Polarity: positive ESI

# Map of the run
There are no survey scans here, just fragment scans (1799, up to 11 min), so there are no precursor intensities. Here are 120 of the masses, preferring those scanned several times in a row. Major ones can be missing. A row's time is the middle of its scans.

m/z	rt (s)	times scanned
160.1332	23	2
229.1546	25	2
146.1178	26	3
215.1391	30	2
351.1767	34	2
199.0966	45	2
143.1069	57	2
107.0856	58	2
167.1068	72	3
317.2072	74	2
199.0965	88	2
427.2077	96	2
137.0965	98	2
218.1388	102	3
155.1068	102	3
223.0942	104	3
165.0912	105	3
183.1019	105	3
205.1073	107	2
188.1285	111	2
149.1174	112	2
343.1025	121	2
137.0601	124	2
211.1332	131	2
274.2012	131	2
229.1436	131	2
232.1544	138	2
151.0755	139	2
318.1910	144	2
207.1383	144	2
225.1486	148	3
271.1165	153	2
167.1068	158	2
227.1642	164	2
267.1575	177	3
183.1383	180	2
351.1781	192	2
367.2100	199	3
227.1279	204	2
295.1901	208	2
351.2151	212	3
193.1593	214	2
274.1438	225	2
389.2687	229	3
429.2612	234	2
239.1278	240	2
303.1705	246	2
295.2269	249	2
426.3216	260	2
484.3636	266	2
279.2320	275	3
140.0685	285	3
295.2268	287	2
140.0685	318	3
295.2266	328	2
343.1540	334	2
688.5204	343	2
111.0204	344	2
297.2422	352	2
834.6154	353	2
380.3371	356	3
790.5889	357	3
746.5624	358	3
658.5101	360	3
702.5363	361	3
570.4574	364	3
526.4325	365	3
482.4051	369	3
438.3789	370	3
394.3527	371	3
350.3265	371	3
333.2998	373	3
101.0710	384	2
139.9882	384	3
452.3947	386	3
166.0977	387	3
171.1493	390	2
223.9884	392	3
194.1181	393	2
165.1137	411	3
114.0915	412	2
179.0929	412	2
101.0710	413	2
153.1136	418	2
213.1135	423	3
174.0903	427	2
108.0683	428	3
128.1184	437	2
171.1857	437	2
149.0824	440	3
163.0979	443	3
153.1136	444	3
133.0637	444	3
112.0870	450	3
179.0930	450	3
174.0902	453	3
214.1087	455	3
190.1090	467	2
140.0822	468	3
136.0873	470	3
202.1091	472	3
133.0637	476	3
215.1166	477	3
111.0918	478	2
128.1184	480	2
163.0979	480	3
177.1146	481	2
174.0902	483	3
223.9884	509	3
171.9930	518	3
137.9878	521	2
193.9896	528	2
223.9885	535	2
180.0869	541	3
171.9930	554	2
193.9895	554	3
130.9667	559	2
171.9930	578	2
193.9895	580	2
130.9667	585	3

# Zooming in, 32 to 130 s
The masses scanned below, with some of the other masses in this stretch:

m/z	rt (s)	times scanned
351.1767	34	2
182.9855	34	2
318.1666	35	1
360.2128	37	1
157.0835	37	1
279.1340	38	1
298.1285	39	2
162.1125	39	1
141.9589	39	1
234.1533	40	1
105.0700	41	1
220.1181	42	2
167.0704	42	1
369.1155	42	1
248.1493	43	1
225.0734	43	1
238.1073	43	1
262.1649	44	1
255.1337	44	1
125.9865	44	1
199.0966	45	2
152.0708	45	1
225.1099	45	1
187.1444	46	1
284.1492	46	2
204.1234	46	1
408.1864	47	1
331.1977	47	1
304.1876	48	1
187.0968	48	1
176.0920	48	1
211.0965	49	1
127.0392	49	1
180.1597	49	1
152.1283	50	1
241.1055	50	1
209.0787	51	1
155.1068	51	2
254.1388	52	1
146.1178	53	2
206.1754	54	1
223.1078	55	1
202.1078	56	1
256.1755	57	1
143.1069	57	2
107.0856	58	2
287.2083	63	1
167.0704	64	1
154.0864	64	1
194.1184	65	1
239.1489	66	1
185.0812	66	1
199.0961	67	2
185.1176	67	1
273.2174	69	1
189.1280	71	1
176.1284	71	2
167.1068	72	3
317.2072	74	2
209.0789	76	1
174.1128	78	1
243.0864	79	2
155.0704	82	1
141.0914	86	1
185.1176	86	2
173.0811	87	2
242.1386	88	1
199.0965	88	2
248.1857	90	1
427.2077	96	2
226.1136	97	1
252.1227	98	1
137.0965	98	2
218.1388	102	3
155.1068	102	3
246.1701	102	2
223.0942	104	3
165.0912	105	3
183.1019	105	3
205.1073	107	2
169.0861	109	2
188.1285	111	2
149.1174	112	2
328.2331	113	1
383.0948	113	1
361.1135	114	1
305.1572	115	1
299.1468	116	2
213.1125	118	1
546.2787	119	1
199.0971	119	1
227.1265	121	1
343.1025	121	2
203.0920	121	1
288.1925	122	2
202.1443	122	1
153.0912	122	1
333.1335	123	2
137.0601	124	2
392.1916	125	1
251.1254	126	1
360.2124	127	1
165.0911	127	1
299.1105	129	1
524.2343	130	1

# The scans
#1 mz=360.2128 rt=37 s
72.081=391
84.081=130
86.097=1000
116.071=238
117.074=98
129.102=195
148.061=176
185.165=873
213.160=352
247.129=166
C16H30N3O6+; most likely C16H29N3O6 as [M+H]+. No structure assigned. Estimated probability 0.97. Class: Polypeptides.
Annotated peaks: 247.129: C10H19N2O5+; 213.160: C11H21N2O2+; 185.165: C10H21N2O+; 148.061: C5H10NO4+; 129.102: C6H13N2O+; 116.071: C5H10NO2+; 86.097: C5H12N+; 84.081: C5H10N+; 72.081: C4H10N+
Chance of each structure for C16H29N3O6 [M+H]+: Val-Ile-Glu, CCC(C)C(NC(=O)C(N)C(C)C)C(=O)NC(CCC(=O)O)C(=O)O (6%); Leu-Val-Glu, CC(C)CC(N)C(=O)NC(C(=O)NC(CCC(=O)O)C(=O)O)C(C)C (4%); Ile-Val-Glu, CCC(C)C(N)C(=O)NC(C(=O)NC(CCC(=O)O)C(=O)O)C(C)C (4%); other (86%)

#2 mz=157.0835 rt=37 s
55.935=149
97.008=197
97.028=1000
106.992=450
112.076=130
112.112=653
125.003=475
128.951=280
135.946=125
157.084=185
Low-mass fragments fit 112.076 C6H10NO+, 97.028 C5H5O2+.

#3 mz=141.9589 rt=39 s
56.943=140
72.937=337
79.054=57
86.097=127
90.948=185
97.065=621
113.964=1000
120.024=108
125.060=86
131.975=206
Probably not a sample metabolite as such: iron adduct ion, FeC3H4NO2+. Estimated probability 0.97.

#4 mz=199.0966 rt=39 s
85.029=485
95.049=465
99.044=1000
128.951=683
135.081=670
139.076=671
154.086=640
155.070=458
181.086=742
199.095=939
Neutral losses: H2O to 181.086, C2H4O2 to 139.076, CH2O2 + H2O to 135.081. Low-mass fragments fit 155.070 C8H11O3+, 154.086 C8H12NO2+, 139.076 C8H11O2+, 135.081 C9H11O+, 99.044 C5H7O2+, 95.049 C6H7O+, 85.029 C4H5O2+.

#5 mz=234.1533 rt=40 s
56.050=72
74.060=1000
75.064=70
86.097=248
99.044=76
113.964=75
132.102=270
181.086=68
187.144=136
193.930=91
C10H21N2O4+; most likely C10H20N2O4 as [M+H]+. No structure assigned. Estimated probability 0.77. Class: Carboxylic acids and derivatives. What was isolated is the M+1 isotope of that ion.

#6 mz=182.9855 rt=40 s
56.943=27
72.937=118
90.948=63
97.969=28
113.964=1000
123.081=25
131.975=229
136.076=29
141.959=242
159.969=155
Likely inorganic or metal-containing ion. Estimated probability 0.80.

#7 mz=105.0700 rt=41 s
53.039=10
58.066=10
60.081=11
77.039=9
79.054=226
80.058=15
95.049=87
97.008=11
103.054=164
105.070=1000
The ion is C8H9+. May be an in-source fragment.

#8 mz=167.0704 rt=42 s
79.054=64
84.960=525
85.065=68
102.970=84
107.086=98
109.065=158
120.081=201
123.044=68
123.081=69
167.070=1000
Neutral losses: CO2 to 123.081. Low-mass fragments fit 123.081 C8H11O+, 123.044 C7H7O2+, 109.065 C7H9O+, 107.086 C8H11+, 85.065 C5H9O+, 79.054 C6H7+.

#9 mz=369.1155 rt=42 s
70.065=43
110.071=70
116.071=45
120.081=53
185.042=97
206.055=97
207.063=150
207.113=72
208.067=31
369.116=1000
Neutral losses: C6H10O5 to 207.063. Low-mass fragments fit 120.081 C8H10N+, 116.071 C5H10NO2+, 110.071 C5H8N3+, 70.065 C4H8N+. Commonly read as 120.081 (phenylalanine immonium), 110.071 (histidine immonium), 70.065 (proline immonium), though other structures fit. Candidate ion formulas, none certain: C13H17N6O7+ 0.34.

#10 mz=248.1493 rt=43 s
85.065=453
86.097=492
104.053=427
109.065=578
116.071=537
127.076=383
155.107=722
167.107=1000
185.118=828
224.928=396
Tentative composition C11H22NO5+. Estimated probability 0.81.
Annotated peaks: 185.118: C10H17O3+ loss of CH5NO2; 167.107: C10H15O2+; 155.107: C9H15O2+ loss of C2H7NO3; 127.076: C7H11O2+; 109.065: C7H9O+; 85.065: C5H9O+

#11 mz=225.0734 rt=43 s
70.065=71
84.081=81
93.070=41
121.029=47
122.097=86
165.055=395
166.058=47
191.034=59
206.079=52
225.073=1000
Low-mass fragments fit 93.070 C7H9+, 70.065 C4H8N+. Commonly read as 70.065 (proline immonium), though other structures fit.

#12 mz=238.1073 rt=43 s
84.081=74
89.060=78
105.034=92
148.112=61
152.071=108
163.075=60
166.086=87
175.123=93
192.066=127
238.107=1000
C12H16NO4+; most likely C12H15NO4 as [M+H]+. No structure assigned. Estimated probability 0.85.
Annotated peaks: 238.107: C12H16NO4+ (precursor); 192.066: C10H10NO3+ loss of C2H6O; 166.086: C9H12NO2+ loss of C3H4O2; 163.075: C10H11O2+ loss of C2H5NO2; 152.071: C8H10NO2+ loss of C4H6O2; 148.112: C10H14N+ loss of C2H2O4; 105.034: C7H5O+; 89.060: C4H9O2+; 84.081: C5H10N+
Chance of each structure for C12H15NO4 [M+H]+: 3-(3,4-dihydroxyphenyl)-2-(prop-2-enylamino)propanoic acid, C=CCNC(Cc1ccc(O)c(O)c1)C(=O)O (8%); C=C(C)NC(Cc1ccc(O)c(O)c1)C(=O)O (in silico) (5%); prop-2-enyl (2S)-2-amino-3-(3,4-dihydroxyphenyl)propanoate, C=CCOC(=O)C(N)Cc1ccc(O)c(O)c1 (3%); other (84%)

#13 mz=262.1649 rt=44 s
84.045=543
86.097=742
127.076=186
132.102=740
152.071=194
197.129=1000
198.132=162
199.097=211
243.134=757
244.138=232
Tentative composition C12H24NO5+. A better scan would help confirm this. Estimated probability 0.72.
Annotated peaks: 199.097: C10H15O4+; 132.102: C6H14NO2+; 127.076: C7H11O2+; 86.097: C5H12N+; 84.045: C4H6NO+

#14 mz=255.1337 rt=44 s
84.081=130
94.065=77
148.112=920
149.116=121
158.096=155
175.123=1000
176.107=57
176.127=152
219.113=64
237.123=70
Tentatively pyrraline, NC(CCCCn1c(C=O)ccc1CO)C(=O)O (C12H18N2O4, [M+H]+). Estimated probability 0.69. Class: Carboxylic acids and derivatives.
Annotated peaks: 237.123: C12H17N2O3+ loss of H2O; 219.113: C12H15N2O2+ loss of 2 H2O; 176.107: C11H14NO+ loss of CH5NO3; 175.123: C11H15N2+ loss of CH4O4; 158.096: C11H12N+; 148.112: C10H14N+; 94.065: C6H8N+; 84.081: C5H10N+
Chance of each structure for C12H18N2O4 [M+H]+: pyrraline, NC(CCCCn1c(C=O)ccc1CO)C(=O)O (69%); NC(CCCCc1cc(CO)[nH]c1C=O)C(=O)O (4%); other (27%)

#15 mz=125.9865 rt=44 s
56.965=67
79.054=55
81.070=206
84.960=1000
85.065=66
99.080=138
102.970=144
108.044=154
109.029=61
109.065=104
Probably not a sample metabolite as such: calcium adduct ion, CaC3H4NO2+. Estimated probability 0.65.

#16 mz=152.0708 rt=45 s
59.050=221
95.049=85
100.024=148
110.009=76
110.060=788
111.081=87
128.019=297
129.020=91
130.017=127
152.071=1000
[M+H]+ of C8H9NO2; probably Acetaminophen, CC(=O)Nc1ccc(O)cc1 or a near isomer. Estimated probability 0.77.
Annotated peaks: 152.071: C8H10NO2+ (precursor); 110.060: C6H8NO+ loss of C2H2O; 95.049: C6H7O+ loss of C2H3NO; 59.050: C3H7O+ loss of C5H3NO
Chance of each structure for C8H9NO2 [M+H]+: Acetaminophen, CC(=O)Nc1ccc(O)cc1 (38%); other (62%)

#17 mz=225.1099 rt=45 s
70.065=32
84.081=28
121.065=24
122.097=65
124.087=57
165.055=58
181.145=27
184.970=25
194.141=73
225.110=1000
Low-mass fragments fit 124.087 C6H10N3+, 122.097 C8H12N+, 84.081 C5H10N+, 70.065 C4H8N+. Commonly read as 84.081 (lysine or pipecolate immonium), 70.065 (proline immonium), though other structures fit.

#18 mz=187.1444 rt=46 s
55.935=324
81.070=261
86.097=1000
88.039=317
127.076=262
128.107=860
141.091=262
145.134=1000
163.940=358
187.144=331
[M+H]+ of C9H18N2O2, probably N-(5-acetamidopentyl)acetamide, CC(=O)NCCCCCNC(C)=O. Estimated probability 0.72. Class: Carboxylic acids and derivatives.
Annotated peaks: 187.144: C9H19N2O2+ (precursor); 145.134: C7H17N2O+ loss of C2H2O; 141.091: C8H13O2+ loss of CH6N2; 128.107: C7H14NO+ loss of C2H5NO; 127.076: C7H11O2+ loss of C2H8N2; 88.039: C3H6NO2+ loss of C6H13N; 86.097: C5H12N+; 81.070: C6H9+
Chance of each structure for C9H18N2O2 [M+H]+: N-(5-acetamidopentyl)acetamide, CC(=O)NCCCCCNC(C)=O (72%); other (28%)

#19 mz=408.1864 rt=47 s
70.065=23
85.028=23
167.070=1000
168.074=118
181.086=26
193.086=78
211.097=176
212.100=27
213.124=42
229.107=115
[M+NH4]+ of C17H26O10; a weak lead is COc1cc(CC(O)CO)cc(OC)c1OC1OC(CO)C(O)C(O)C1O or something close to it. Estimated probability 0.53.
Annotated peaks: 229.107: C11H17O5+; 211.097: C11H15O4+; 193.086: C11H13O3+; 167.070: C9H11O3+

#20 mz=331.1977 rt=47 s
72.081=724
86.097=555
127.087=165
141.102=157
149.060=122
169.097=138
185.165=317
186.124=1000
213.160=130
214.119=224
[M+H]+ of C14H26N4O5; a weak lead is Asn-Val-Val, CC(C)C(NC(=O)C(NC(=O)C(N)CC(N)=O)C(C)C)C(=O)O or something close to it. Estimated probability 0.52. Class: Polypeptides.
Annotated peaks: 214.119: C9H16N3O3+; 213.160: C11H21N2O2+; 186.124: C8H16N3O2+; 185.165: C10H21N2O+; 169.097: C8H13N2O2+; 149.060: C9H9O2+; 141.102: C7H13N2O+; 127.087: C6H11N2O+; 86.097: C5H12N+; 72.081: C4H10N+
Chance of each structure for C14H26N4O5 [M+H]+: Asn-Val-Val, CC(C)C(NC(=O)C(NC(=O)C(N)CC(N)=O)C(C)C)C(=O)O (37%); other (63%)

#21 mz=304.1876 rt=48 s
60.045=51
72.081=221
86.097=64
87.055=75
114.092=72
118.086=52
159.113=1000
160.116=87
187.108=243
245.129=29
[M+H]+ of C13H25N3O5; a weak lead is Ser-Val-Val, CC(C)C(NC(=O)C(NC(=O)C(N)CO)C(C)C)C(=O)O or something close to it. Estimated probability 0.66. Class: Polypeptides.
Annotated peaks: 187.108: C8H15N2O3+; 159.113: C7H15N2O2+; 118.086: C5H12NO2+; 114.092: C6H12NO+; 87.055: C3H7N2O+; 86.097: C5H12N+; 72.081: C4H10N+; 60.045: C2H6NO+

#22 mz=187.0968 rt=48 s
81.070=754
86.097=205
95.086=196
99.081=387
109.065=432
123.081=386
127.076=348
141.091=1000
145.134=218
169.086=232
Neutral losses: H2O to 169.086, CH2O2 to 141.091, C2H4O2 to 127.076, CH2O2 + H2O to 123.081. Low-mass fragments fit 169.086 C9H13O3+, 141.091 C8H13O2+, 127.076 C7H11O2+, 123.081 C8H11O+, 109.065 C7H9O+, 99.081 C6H11O+, 95.086 C7H11+, 81.070 C6H9+.

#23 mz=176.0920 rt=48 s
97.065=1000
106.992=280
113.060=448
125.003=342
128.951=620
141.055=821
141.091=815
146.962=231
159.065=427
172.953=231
The ion is C7H14NO4+. Much of the strong signal is not assigned to this ion.

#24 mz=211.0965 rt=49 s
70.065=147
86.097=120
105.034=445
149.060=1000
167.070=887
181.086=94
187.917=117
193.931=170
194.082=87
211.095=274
Low-mass fragments fit 167.070 C9H11O3+, 70.065 C4H8N+.

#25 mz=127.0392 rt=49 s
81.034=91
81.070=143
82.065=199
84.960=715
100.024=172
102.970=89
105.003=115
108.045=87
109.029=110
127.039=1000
Tentative composition C6H7O3+. A better scan would help confirm this. Much of the strong signal is not assigned to this ion.

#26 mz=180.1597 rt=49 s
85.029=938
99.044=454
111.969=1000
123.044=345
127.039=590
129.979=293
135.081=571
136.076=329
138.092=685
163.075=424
Likely inorganic or metal-containing ion. A better scan would help confirm this. Estimated probability 0.78.

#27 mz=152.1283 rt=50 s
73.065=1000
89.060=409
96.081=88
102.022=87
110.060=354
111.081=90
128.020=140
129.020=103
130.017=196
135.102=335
Tentatively 2-(2-Ethoxyethoxy)ethanol, CCOCCOCCO (C6H14O3, [M+NH4]+). Estimated probability 0.69. Class: Organooxygen compounds.
Annotated peaks: 135.102: C6H15O3+ loss of NH3; 89.060: C4H9O2+; 73.065: C4H9O+
Chance of each structure for C6H14O3 [M+NH4]+: 2-(2-Ethoxyethoxy)ethanol, CCOCCOCCO (69%); other (31%)

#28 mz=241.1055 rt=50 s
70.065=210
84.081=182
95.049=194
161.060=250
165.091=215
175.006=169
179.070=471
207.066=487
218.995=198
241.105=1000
Low-mass fragments fit 95.049 C6H7O+, 84.081 C5H10N+, 70.065 C4H8N+. Commonly read as 84.081 (lysine or pipecolate immonium), 70.065 (proline immonium), though other structures fit.

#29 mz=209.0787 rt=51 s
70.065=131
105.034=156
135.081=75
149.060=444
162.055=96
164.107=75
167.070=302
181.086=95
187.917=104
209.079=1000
Low-mass fragments fit 70.065 C4H8N+. Commonly read as 70.065 (proline immonium), though other structures fit.

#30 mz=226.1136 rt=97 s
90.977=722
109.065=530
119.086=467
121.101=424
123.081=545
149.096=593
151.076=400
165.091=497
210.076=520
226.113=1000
Low-mass fragments fit 149.096 C10H13O+.

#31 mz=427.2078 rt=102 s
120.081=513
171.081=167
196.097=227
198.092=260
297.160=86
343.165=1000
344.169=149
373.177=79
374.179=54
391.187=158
C20H31N2O8+; most likely C20H30N2O8 as [M+H]+. No structure assigned. Estimated probability 0.83. Class: Carboxylic acids and derivatives.
Annotated peaks: 391.187: C20H27N2O6+ loss of 2 H2O; 373.177: C20H25N2O5+ loss of 3 H2O; 343.165: C19H23N2O4+; 297.160: C18H21N2O2+; 198.092: C13H12NO+; 196.097: C10H14NO3+; 171.081: C12H11O+; 120.081: C8H10N+
Chance of each structure for C20H30N2O8 [M+H]+: CC(C)C(NC(=O)C(Cc1ccccc1)NCC(=O)C(O)C(O)C(O)CO)C(=O)O (in silico) (19%); other (81%)

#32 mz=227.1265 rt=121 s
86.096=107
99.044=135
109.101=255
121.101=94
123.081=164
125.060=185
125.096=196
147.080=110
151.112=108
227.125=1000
Low-mass fragments fit 151.112 C10H15O+, 125.096 C8H13O+, 125.060 C7H9O2+, 123.081 C8H11O+, 121.101 C9H13+, 109.101 C8H13+, 99.044 C5H7O2+, 86.096 C5H12N+. Commonly read as 86.096 (leucine or isoleucine immonium), though other structures fit.

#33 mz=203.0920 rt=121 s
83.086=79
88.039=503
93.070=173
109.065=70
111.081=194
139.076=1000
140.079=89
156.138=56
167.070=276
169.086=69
Tentative composition C9H15O5+. Estimated probability 0.56.
Annotated peaks: 167.070: C9H11O3+ loss of 2 H2O; 139.076: C8H11O2+ loss of CH2O2 + H2O; 111.081: C7H11O+ loss of C2H4O4; 109.065: C7H9O+ loss of C2H6O4; 93.070: C7H9+; 83.086: C6H11+

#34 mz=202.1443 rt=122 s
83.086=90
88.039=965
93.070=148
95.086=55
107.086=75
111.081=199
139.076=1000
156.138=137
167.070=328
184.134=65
Tentative composition C10H20NO3+. Estimated probability 0.81.
Annotated peaks: 184.134: C10H18NO2+ loss of H2O; 156.138: C9H18NO+ loss of CH2O2; 139.076: C8H11O2+; 111.081: C7H11O+ loss of C3H9NO2; 107.086: C8H11+; 95.086: C7H11+; 93.070: C7H9+; 88.039: C3H6NO2+; 83.086: C6H11+

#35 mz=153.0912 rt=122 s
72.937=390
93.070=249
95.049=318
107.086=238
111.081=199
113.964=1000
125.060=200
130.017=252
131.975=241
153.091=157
C9H13O2+; most likely C9H12O2 as [M+H]+. No structure assigned. Much of the strong signal is not assigned to this ion.

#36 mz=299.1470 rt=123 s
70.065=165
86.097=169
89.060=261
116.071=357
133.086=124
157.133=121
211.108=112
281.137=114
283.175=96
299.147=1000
Neutral losses: H2O to 281.137. Low-mass fragments fit 157.133 C8H17N2O+, 133.086 C6H13O3+, 116.071 C5H10NO2+, 89.060 C4H9O2+, 86.097 C5H12N+, 70.065 C4H8N+. Commonly read as 133.086 (polyethylene glycol unit), 89.060 (polyethylene glycol unit), 86.097 (leucine or isoleucine immonium), though other structures fit. Candidate ion formulas, none certain: C11H19N6O4+ 0.42.

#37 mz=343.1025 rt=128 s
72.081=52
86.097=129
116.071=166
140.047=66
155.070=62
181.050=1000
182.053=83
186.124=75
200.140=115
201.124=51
Neutral losses: C6H10O5 to 181.050. Low-mass fragments fit 155.070 C8H11O3+, 116.071 C5H10NO2+, 86.097 C5H12N+, 72.081 C4H10N+.

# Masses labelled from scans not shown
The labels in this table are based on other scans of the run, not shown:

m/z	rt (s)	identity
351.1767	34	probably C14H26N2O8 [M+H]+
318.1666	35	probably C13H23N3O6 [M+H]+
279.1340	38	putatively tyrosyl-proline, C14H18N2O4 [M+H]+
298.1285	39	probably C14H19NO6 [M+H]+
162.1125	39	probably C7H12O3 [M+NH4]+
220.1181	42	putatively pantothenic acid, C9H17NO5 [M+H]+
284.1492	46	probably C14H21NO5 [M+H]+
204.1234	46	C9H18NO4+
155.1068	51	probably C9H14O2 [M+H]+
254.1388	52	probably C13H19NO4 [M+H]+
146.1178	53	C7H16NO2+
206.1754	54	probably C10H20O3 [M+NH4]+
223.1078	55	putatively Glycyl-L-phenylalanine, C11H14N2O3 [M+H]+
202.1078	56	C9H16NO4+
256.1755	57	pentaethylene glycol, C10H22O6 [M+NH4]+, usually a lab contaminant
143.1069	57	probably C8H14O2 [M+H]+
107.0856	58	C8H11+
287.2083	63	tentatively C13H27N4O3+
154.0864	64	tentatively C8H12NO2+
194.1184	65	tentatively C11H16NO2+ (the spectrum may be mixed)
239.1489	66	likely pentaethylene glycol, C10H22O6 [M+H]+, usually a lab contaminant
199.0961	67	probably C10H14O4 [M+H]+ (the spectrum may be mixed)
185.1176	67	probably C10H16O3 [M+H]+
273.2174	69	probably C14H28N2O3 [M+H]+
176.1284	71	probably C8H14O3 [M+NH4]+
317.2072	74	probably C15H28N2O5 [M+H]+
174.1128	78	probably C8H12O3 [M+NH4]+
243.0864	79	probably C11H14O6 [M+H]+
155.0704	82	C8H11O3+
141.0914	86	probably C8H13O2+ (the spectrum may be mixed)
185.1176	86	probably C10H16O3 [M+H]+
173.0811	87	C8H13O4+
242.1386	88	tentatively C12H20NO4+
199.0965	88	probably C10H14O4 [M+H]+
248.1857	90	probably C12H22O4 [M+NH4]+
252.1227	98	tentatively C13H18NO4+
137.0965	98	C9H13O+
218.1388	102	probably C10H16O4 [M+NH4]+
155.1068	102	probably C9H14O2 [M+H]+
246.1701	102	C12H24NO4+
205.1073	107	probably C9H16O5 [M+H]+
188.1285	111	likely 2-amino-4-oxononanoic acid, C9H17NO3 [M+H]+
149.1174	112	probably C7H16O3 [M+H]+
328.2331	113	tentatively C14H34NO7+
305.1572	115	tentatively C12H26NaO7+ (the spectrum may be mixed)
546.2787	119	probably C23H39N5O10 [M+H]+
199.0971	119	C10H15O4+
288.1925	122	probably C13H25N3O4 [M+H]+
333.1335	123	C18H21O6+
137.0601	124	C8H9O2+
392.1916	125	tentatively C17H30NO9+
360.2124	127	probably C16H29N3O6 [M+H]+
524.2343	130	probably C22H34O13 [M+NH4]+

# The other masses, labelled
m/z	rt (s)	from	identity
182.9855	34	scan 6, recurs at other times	probably an inorganic or metal-containing ion (perhaps background, or a peak's tail)
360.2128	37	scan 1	probably C16H29N3O6 [M+H]+
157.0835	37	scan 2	unknown
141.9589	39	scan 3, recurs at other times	probably an iron adduct ion (perhaps background, or a peak's tail)
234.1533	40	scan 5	perhaps an isotope peak of C10H21N2O4+
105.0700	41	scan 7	probably C8H9+
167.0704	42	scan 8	unknown
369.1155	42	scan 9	unknown
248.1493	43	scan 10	tentatively C11H22NO5+
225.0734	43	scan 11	unknown
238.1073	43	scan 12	probably C12H15NO4 [M+H]+
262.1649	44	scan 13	tentatively C12H24NO5+
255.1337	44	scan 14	tentatively pyrraline, C12H18N2O4 [M+H]+
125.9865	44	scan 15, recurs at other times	probably a calcium adduct ion (perhaps background, or a peak's tail)
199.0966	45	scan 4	unknown
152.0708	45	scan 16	likely Acetaminophen or an isomer, C8H9NO2 [M+H]+
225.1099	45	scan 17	unknown
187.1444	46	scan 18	likely N-(5-acetamidopentyl)acetamide, C9H18N2O2 [M+H]+
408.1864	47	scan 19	tentatively COc1cc(CC(O)CO)cc(OC)c1OC1OC(CO)C(O)C(O)C1O or an isomer, C17H26O10 [M+NH4]+
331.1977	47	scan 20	tentatively Asn-Val-Val or an isomer, C14H26N4O5 [M+H]+
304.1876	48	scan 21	tentatively Ser-Val-Val or an isomer, C13H25N3O5 [M+H]+
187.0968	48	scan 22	unknown
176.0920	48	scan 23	probably C7H14NO4+ (the spectrum may be mixed)
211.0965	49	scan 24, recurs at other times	unknown (perhaps background, or a peak's tail)
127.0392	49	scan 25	tentatively C6H7O3+ (the spectrum may be mixed)
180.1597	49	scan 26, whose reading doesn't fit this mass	unknown
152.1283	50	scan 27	tentatively 2-(2-Ethoxyethoxy)ethanol, C6H14O3 [M+NH4]+, usually a lab contaminant
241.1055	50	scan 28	unknown
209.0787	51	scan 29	unknown
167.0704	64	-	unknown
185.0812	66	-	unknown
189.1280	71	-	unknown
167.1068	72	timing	probably [M+H-H2O]+ of the molecule that gives 185.1176 (C10H16O3)
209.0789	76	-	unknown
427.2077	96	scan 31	probably C20H30N2O8 [M+H]+
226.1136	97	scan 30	unknown
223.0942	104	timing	probably [M+Na]+ of the molecule that gives 218.1388 (C10H16O4)
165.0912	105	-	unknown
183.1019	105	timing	probably [M+H-H2O]+ of the molecule that gives 218.1388 (C10H16O4)
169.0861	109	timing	probably [M+H-2H2O]+ of the molecule that gives 205.1073 (C9H16O5)
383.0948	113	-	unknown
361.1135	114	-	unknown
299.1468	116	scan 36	unknown
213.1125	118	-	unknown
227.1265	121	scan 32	unknown
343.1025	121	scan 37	unknown
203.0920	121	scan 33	tentatively C9H15O5+
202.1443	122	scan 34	tentatively C10H20NO3+
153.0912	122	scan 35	probably C9H12O2 [M+H]+ (the spectrum may be mixed)
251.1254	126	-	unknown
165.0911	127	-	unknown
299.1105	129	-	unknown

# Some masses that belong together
- At 67 s, 2 masses probably come from one molecule, C10H16O3: 185.1176 [M+H]+ and 167.1068 [M+H-H2O]+.
- At 102 s, 3 masses probably come from one molecule, C10H16O4: 218.1388 [M+NH4]+, 223.0942 [M+Na]+ and 183.1019 [M+H-H2O]+.
- At 107 s, 2 masses probably come from one molecule, C9H16O5: 205.1073 [M+H]+ and 169.0861 [M+H-2H2O]+.